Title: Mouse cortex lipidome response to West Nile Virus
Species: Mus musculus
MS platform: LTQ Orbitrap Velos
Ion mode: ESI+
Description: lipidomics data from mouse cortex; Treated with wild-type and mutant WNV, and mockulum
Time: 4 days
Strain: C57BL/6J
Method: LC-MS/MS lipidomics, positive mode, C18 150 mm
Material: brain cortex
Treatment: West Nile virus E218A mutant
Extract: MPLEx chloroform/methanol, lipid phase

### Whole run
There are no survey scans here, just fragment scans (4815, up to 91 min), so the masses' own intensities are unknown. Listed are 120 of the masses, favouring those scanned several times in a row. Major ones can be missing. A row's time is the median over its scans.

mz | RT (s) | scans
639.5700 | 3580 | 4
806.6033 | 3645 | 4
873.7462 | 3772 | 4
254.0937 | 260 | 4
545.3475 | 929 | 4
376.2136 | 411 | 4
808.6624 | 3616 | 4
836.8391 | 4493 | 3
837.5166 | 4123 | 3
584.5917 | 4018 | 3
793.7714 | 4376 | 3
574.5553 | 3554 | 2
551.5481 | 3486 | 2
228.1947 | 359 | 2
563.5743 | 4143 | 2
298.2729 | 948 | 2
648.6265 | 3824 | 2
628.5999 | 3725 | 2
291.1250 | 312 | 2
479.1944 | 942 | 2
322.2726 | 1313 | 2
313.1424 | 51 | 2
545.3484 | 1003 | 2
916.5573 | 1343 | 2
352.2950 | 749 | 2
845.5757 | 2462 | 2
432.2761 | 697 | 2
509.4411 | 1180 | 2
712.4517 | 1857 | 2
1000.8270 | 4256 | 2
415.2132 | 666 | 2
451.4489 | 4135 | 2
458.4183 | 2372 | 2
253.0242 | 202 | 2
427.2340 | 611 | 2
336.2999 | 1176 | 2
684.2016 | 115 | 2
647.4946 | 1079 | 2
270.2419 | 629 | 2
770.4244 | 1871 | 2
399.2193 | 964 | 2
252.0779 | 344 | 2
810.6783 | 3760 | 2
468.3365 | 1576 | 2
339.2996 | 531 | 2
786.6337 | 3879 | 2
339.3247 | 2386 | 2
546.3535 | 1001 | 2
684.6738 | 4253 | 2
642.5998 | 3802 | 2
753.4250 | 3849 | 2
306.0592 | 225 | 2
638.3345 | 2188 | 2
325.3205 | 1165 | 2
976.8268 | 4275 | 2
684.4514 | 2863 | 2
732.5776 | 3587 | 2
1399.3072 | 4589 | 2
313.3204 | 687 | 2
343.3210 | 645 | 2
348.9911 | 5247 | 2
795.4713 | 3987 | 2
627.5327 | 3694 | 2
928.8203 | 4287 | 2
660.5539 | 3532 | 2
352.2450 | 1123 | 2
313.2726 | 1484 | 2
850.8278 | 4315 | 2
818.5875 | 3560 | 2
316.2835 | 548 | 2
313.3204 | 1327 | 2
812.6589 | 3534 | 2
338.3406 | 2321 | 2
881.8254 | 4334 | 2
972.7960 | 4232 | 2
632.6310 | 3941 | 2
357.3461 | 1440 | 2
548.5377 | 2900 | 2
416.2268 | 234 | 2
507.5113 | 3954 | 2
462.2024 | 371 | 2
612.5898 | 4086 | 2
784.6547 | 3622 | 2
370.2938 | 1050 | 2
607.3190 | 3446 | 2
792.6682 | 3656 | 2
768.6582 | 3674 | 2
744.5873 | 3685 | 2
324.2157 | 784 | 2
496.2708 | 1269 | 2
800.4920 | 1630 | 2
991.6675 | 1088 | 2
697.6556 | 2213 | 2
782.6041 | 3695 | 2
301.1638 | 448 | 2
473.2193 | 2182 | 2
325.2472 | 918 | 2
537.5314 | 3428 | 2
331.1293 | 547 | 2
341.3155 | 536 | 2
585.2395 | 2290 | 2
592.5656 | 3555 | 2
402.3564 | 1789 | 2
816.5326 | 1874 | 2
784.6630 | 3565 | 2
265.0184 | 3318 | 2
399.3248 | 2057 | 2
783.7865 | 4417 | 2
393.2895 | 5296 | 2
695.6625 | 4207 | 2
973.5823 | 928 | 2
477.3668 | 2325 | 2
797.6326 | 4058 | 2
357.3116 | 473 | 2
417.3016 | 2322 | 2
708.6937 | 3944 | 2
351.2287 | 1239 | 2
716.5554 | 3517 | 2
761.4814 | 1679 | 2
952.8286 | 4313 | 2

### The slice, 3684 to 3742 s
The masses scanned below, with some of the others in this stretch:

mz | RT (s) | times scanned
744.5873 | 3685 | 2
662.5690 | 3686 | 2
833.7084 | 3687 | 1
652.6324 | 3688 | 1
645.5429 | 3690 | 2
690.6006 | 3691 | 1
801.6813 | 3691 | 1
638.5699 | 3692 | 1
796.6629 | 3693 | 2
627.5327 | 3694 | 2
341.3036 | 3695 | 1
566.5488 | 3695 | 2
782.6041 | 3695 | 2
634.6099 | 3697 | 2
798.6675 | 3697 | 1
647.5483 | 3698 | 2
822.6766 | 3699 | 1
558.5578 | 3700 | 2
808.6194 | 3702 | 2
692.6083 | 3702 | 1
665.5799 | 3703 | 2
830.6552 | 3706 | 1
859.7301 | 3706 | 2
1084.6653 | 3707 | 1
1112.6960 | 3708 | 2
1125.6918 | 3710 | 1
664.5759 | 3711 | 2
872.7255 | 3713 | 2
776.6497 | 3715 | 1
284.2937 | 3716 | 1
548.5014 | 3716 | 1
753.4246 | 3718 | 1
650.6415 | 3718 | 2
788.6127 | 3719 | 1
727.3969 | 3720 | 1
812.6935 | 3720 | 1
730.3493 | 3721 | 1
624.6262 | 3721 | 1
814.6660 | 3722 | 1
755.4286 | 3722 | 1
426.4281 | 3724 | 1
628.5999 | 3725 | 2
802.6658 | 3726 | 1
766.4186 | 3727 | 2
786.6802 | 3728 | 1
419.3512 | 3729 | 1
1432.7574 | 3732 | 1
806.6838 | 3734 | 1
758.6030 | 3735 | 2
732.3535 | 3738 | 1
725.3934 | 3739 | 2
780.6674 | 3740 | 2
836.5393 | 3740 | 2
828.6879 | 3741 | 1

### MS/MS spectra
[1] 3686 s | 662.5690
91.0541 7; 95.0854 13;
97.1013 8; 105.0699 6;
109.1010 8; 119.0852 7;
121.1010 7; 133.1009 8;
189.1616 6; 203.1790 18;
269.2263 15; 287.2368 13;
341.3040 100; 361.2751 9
Level 3: C41H72O5 | [M+NH4]+ | DG 18:0_20:4 or isomer. Belongs to diacylglycerol.
Fragment ions:
  341.3040 = C21H41O3+
  287.2368 = C20H31O+
  269.2263 = C20H29+
  203.1790 = C15H23+
  133.1009 = C10H13+
  121.1010 = C9H13+
  119.0852 = C9H11+
  109.1010 = C8H13+
  105.0699 = C8H9+
  97.1013 = C7H13+
  95.0854 = C7H11+
  91.0541 = C7H7+

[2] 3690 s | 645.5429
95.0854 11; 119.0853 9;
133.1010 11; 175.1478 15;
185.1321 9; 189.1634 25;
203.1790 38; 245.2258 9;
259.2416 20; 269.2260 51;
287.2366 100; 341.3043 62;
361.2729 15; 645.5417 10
Comes out with scan 1, and the two masses fit one molecule, C41H72O5, as [M+NH4]+ there and [M+H]+ here. That would make the ion C41H73O5+.
Fragment ions:
  645.5417 = precursor
  361.2729 = C23H37O3+
  341.3043 = C21H41O3+
  287.2366 = C20H31O+
  269.2260 = C20H29+
  259.2416 = C19H31+
  245.2258 = C18H29+
  203.1790 = C15H23+
  189.1634 = C14H21+
  185.1321 = C14H17+
  175.1478 = C13H19+
  133.1010 = C10H13+
  119.0853 = C9H11+
  95.0854 = C7H11+

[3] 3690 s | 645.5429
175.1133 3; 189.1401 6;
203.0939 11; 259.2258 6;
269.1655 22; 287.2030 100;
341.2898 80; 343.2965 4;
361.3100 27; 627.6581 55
Comes out with scan 1, and the two masses fit one molecule, C41H72O5, as [M+NH4]+ there and [M+H]+ here. The ion is then C41H73O5+.

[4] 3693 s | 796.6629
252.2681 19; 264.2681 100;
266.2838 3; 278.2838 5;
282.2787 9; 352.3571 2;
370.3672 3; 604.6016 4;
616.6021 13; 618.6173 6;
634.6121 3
Level 3: HexCer 18:1;O2/23:1 | C47H89NO8 | [M+H]+.
Fragment ions:
  618.6173 = C41H80NO2+
  616.6021 = C41H78NO2+
  282.2787 = C18H36NO+
  278.2838 = C19H36N+
  264.2681 = C18H34N+
  252.2681 = C17H34N+

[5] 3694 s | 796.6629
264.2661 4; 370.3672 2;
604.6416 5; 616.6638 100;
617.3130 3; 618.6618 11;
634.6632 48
Ion formula C47H90NO8+; adduct and structure open. A better scan would help confirm this.

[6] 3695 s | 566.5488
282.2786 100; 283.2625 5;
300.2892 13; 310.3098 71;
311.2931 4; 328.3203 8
Likely formula C36H71NO3 ([M+H]+, ion C36H72NO3+). (p = 0.99). Likely class: Fatty Acyls.
Fragment ions:
  328.3203 = C20H42NO2+
  310.3098 = C20H40NO+
  300.2892 = C18H38NO2+
  283.2625 = C18H35O2+
  282.2786 = C18H36NO+
Candidates for C36H71NO3 [M+H]+, with the chance of each:
  N-hexadecanoyl-N-(2-hydroxyethyl)octadecanamide, CCCCCCCCCCCCCCCCCC(=O)N(CCO)C(=O)CCCCCCCCCCCCCCC, p=6%
  CCCCCCCCCCCCCCCCCC(=O)NCCOC(=O)CCCCCCCCCCCCCCC (in silico), p=3%
  CCCCCCCCCCCCCCCCCC(=O)OCCNC(=O)CCCCCCCCCCCCCCC (in silico), p=3%
  not listed, p=88%

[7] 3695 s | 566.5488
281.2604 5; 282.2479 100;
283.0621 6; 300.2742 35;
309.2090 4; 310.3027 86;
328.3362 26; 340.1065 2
Best ion formula, uncertain: C36H72NO3+. A better scan would help confirm this. Much of the strong signal is not assigned to this ion.

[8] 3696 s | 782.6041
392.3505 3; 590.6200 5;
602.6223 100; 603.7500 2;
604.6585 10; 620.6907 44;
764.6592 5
A weak lead: PE 40:2, C45H86NO8P, [M+H-H2O]+. A better scan would help confirm this. (p = 0.67).
Fragment ions:
  602.6223 = C41H80NO+
  590.6200 = C40H80NO+

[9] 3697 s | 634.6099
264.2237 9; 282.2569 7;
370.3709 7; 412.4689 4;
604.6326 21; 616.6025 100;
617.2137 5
Best ion formula, uncertain: C41H80NO3+. A better scan would help confirm this. (p = 0.70).
Fragment ions:
  616.6025 = C41H78NO2+ (loss of H2O)

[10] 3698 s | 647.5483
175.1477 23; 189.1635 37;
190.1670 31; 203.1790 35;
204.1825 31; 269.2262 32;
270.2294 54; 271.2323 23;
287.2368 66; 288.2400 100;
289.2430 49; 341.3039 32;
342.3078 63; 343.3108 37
Unassigned.

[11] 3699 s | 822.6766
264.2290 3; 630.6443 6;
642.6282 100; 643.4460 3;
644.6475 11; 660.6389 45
Ion formula C49H92NO8+; adduct and structure open. (p = 0.93). Likely class: Sphingolipids. A better scan would help confirm this.
Fragment ions:
  642.6282 = C44H82O2+•

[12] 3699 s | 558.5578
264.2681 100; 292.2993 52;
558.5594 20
Likely formula C38H75NO3 ([M+H-2H2O]+, ion C38H72NO+). (p = 0.78).
Fragment ions:
  558.5594 = precursor
  292.2993 = C20H38N+
  264.2681 = C18H34N+

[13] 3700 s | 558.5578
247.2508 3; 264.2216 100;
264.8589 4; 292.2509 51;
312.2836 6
Ion formula C38H72NO+; adduct and structure open. A better scan would help confirm this. Much of the strong signal is not assigned to this ion.

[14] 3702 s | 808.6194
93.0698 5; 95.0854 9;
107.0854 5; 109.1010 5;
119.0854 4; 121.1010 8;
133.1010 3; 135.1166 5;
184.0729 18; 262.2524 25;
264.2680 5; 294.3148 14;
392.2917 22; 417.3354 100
Ion formula C47H87NO7P+; adduct and structure open. (p = 0.98). Likely class: Glycerophospholipids.
Fragment ions:
  417.3354 = C27H45O3+
  392.2917 = C20H43NO4P+
  294.3148 = C20H40N+
  264.2680 = C18H34N+
  262.2524 = C18H32N+
  184.0729 = C5H15NO4P+
  135.1166 = C10H15+
  121.1010 = C9H13+
  109.1010 = C8H13+
  107.0854 = C8H11+
  95.0854 = C7H11+
  93.0698 = C7H9+

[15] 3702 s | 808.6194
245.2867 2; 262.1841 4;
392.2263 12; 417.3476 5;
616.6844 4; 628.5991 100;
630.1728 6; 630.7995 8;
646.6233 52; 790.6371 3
Best ion formula, uncertain: C47H87NO7P+. A better scan would help confirm this.

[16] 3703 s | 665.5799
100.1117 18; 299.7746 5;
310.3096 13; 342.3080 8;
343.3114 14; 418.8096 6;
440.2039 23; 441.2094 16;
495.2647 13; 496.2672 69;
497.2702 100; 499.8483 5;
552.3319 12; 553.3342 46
By mass alone: 100.1117 C6H14N+.

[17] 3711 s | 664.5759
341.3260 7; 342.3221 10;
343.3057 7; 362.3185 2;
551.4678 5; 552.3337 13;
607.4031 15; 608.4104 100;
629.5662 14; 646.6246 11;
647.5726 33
Best ion formula, uncertain: C41H76NO5+. The selected precursor is its M+2 isotope peak.

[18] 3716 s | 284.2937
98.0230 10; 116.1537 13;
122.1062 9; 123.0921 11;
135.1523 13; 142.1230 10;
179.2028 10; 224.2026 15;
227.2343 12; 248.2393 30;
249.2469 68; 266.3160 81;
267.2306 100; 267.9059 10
Best ion formula, uncertain: C18H38NO+.

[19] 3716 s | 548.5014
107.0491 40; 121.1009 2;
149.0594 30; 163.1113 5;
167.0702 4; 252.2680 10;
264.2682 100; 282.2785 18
[M+H]+ of Cer 18:1;O2/17:2, C35H65NO3 (rule-based lipid annotation).
Fragment ions:
  282.2785 = C18H36NO+
  264.2682 = C18H34N+
  252.2680 = C17H34N+
  163.1113 = C11H15O+
  149.0594 = C9H9O2+
  107.0491 = C7H7O+

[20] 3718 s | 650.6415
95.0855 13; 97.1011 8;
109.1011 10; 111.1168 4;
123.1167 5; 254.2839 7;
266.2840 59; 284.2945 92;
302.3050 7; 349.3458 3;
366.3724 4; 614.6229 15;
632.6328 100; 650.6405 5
Likely formula C42H83NO3 ([M+H]+, ion C42H84NO3+). (p = 0.99). Likely class: Sphingolipids.
Fragment ions:
  650.6405 = precursor
  632.6328 = C42H82NO2+ (loss of H2O)
  614.6229 = C42H80NO+ (loss of 2 H2O)
  302.3050 = C18H40NO2+
  284.2945 = C18H38NO+
  266.2840 = C18H36N+
  254.2839 = C17H36N+
  123.1167 = C9H15+
  111.1168 = C8H15+
  109.1011 = C8H13+
  97.1011 = C7H13+
  95.0855 = C7H11+

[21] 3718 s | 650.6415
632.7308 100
Ion formula C42H84NO3+; adduct and structure open. A better scan would help confirm this. Much of the strong signal is not assigned to this ion.

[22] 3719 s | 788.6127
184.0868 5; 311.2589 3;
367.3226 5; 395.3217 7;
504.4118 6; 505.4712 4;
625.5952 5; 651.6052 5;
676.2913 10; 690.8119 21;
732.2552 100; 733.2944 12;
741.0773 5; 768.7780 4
Best ion formula, uncertain: C44H87NO8P+. Much of the strong signal is not assigned to this ion.

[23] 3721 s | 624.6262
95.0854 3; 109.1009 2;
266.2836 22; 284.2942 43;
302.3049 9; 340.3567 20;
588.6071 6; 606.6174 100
Likely formula C40H81NO3 ([M+H]+, ion C40H82NO3+). (p = 1.00). Likely class: Sphingolipids.
Fragment ions:
  606.6174 = C40H80NO2+ (loss of H2O)
  588.6071 = C40H78NO+ (loss of 2 H2O)
  340.3567 = C22H46NO+
  302.3049 = C18H40NO2+
  284.2942 = C18H38NO+
  266.2836 = C18H36N+

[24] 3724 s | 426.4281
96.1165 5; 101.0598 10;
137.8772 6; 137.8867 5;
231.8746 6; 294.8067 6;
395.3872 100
Precursor loses CH5N to 395.3872. Candidate ion formulas, none certain: C27H56NO2+ 0.62. Top candidate: [M+H]+ of C27H55NO2. Assuming C27H56NO2+: fragments: 395.3872 C26H51O2+, 101.0598 C5H9O2+.

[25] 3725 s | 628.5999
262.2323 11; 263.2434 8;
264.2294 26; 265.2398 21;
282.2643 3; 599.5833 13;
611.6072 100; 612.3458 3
Ion formula C42H78NO2+; adduct and structure open. A better scan would help confirm this. Much of the strong signal is not assigned to this ion.

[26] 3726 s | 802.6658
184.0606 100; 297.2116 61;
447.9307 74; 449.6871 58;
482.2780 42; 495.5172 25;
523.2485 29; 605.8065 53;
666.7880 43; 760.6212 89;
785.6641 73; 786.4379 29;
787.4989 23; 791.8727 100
Best ion formula, uncertain: C46H93NO7P+. A better scan would help confirm this.

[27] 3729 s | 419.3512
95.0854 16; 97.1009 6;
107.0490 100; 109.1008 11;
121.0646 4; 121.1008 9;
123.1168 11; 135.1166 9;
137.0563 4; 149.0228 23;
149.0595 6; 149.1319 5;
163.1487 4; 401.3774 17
Likely formula C27H46O3 ([M+H]+, ion C27H47O3+). (p = 0.98).
Fragment ions:
  163.1487 = C12H19+
  149.1319 = C11H17+
  149.0595 = C9H9O2+
  135.1166 = C10H15+
  123.1168 = C9H15+
  121.1008 = C9H13+
  109.1008 = C8H13+
  107.0490 = C7H7O+
  97.1009 = C7H13+
  95.0854 = C7H11+
Candidates for C27H46O3 [M+H]+, with the chance of each:
  octadecyl 3-(4-hydroxyphenyl)propanoate, CCCCCCCCCCCCCCCCCCOC(=O)CCc1ccc(O)cc1, p=33%
  21-(4-hydroxyphenyl)henicosanoic acid, O=C(O)CCCCCCCCCCCCCCCCCCCCc1ccc(O)cc1, p=3%
  3-(4-octadecoxyphenyl)propanoic acid, CCCCCCCCCCCCCCCCCCOc1ccc(CCC(=O)O)cc1, p=3%
  not listed, p=61%

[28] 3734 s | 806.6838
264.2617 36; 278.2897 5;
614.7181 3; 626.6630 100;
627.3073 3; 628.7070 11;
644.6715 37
Best ion formula, uncertain: C49H92NO7+.

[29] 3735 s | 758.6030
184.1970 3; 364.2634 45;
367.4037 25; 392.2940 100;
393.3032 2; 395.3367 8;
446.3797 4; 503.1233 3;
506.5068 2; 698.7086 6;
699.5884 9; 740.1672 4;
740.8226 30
Probably PE 38:0, C43H86NO8P, as [M+H-H2O]+. (p = 0.71).
Fragment ions:
  392.2940 = C27H38NO+
  364.2634 = C25H34NO+

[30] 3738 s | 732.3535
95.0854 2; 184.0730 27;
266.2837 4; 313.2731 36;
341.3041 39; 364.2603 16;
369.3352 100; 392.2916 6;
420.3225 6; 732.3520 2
Candidate ion formulas, none certain: C36H55NNaO13+ 0.22.

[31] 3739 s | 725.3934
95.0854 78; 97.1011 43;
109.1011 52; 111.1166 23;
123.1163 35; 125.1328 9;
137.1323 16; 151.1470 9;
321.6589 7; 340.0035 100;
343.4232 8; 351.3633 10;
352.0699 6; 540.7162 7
By mass alone: 137.1323 C10H17+, 125.1328 C9H17+, 123.1163 C9H15+, 111.1166 C8H15+, 109.1011 C8H13+, 97.1011 C7H13+, 95.0854 C7H11+.

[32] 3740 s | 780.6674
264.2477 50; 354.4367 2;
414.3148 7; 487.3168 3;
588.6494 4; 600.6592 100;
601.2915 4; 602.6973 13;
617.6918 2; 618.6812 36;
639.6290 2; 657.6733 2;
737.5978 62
Ion formula C47H90NO7+; adduct and structure open. A better scan would help confirm this.

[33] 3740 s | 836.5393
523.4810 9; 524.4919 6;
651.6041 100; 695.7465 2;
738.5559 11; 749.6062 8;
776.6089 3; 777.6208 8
Ion formula C46H79NO10P+; adduct and structure open. (p = 0.98). Likely class: Glycerophospholipids. A better scan would help confirm this.
Fragment ions:
  738.5559 = C43H79O7P+•
  651.6041 = C45H79O2+

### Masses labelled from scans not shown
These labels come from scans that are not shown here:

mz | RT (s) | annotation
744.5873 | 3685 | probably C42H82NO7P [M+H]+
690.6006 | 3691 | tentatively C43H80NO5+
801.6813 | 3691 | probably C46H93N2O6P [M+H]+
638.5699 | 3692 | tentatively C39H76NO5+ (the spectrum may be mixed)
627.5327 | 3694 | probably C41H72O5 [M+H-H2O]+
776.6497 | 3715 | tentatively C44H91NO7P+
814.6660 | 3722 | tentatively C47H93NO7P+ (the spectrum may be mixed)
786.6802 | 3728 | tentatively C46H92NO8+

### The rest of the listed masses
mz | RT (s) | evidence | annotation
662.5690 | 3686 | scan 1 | tentatively DG 18:0_20:4 or an isomer, C41H72O5 [M+NH4]+
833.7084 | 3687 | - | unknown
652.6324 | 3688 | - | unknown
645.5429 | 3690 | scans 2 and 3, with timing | probably [M+H]+ of the molecule that gives 662.5690 (tentatively DG 18:0_20:4 or an isomer)
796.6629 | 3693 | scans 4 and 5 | HexCer 18:1;O2/23:1, C47H89NO8 [M+H]+
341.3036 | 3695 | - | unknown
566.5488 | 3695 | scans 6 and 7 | probably C36H71NO3 [M+H]+
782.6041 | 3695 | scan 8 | tentatively PE 40:2, C45H86NO8P [M+H-H2O]+
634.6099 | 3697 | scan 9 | tentatively C41H80NO3+
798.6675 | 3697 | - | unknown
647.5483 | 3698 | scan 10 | unknown
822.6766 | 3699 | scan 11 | probably C49H92NO8+
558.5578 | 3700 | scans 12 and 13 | probably C38H75NO3 [M+H-2H2O]+
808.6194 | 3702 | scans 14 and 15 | C47H87NO7P+
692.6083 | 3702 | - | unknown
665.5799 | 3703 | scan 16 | unknown
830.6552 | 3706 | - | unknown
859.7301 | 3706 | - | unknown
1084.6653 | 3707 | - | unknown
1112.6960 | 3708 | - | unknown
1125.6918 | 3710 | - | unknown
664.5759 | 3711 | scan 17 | perhaps an isotope peak of C41H76NO5+
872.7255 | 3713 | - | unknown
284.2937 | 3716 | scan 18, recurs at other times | tentatively C18H38NO+ (perhaps background, or a peak's tail)
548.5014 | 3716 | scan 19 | Cer 18:1;O2/17:2, C35H65NO3 [M+H]+
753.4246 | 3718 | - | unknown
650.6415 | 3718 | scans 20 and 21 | probably C42H83NO3 [M+H]+
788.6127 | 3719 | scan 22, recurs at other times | tentatively C44H87NO8P+ (the spectrum may be mixed) (perhaps background, or a peak's tail)
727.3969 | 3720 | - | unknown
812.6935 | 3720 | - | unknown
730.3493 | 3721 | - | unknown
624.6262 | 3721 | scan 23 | probably C40H81NO3 [M+H]+
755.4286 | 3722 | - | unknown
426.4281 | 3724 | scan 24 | unknown
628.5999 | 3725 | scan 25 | probably C42H78NO2+ (the spectrum may be mixed)
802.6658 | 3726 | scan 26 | tentatively C46H93NO7P+
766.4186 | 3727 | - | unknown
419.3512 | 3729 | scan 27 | probably C27H46O3 [M+H]+
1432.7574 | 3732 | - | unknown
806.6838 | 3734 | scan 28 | tentatively C49H92NO7+
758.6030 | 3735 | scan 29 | likely PE 38:0, C43H86NO8P [M+H-H2O]+
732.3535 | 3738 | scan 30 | unknown
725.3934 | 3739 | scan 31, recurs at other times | unknown (perhaps background, or a peak's tail)
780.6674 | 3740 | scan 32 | probably C47H90NO7+
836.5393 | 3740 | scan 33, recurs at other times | probably C46H79NO10P+ (perhaps background, or a peak's tail)
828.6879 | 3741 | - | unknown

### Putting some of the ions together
- At 3686 s, 2 masses probably come from one molecule, tentatively DG 18:0_20:4 or an isomer (C41H72O5): 662.5690 [M+NH4]+ and 645.5429 [M+H]+.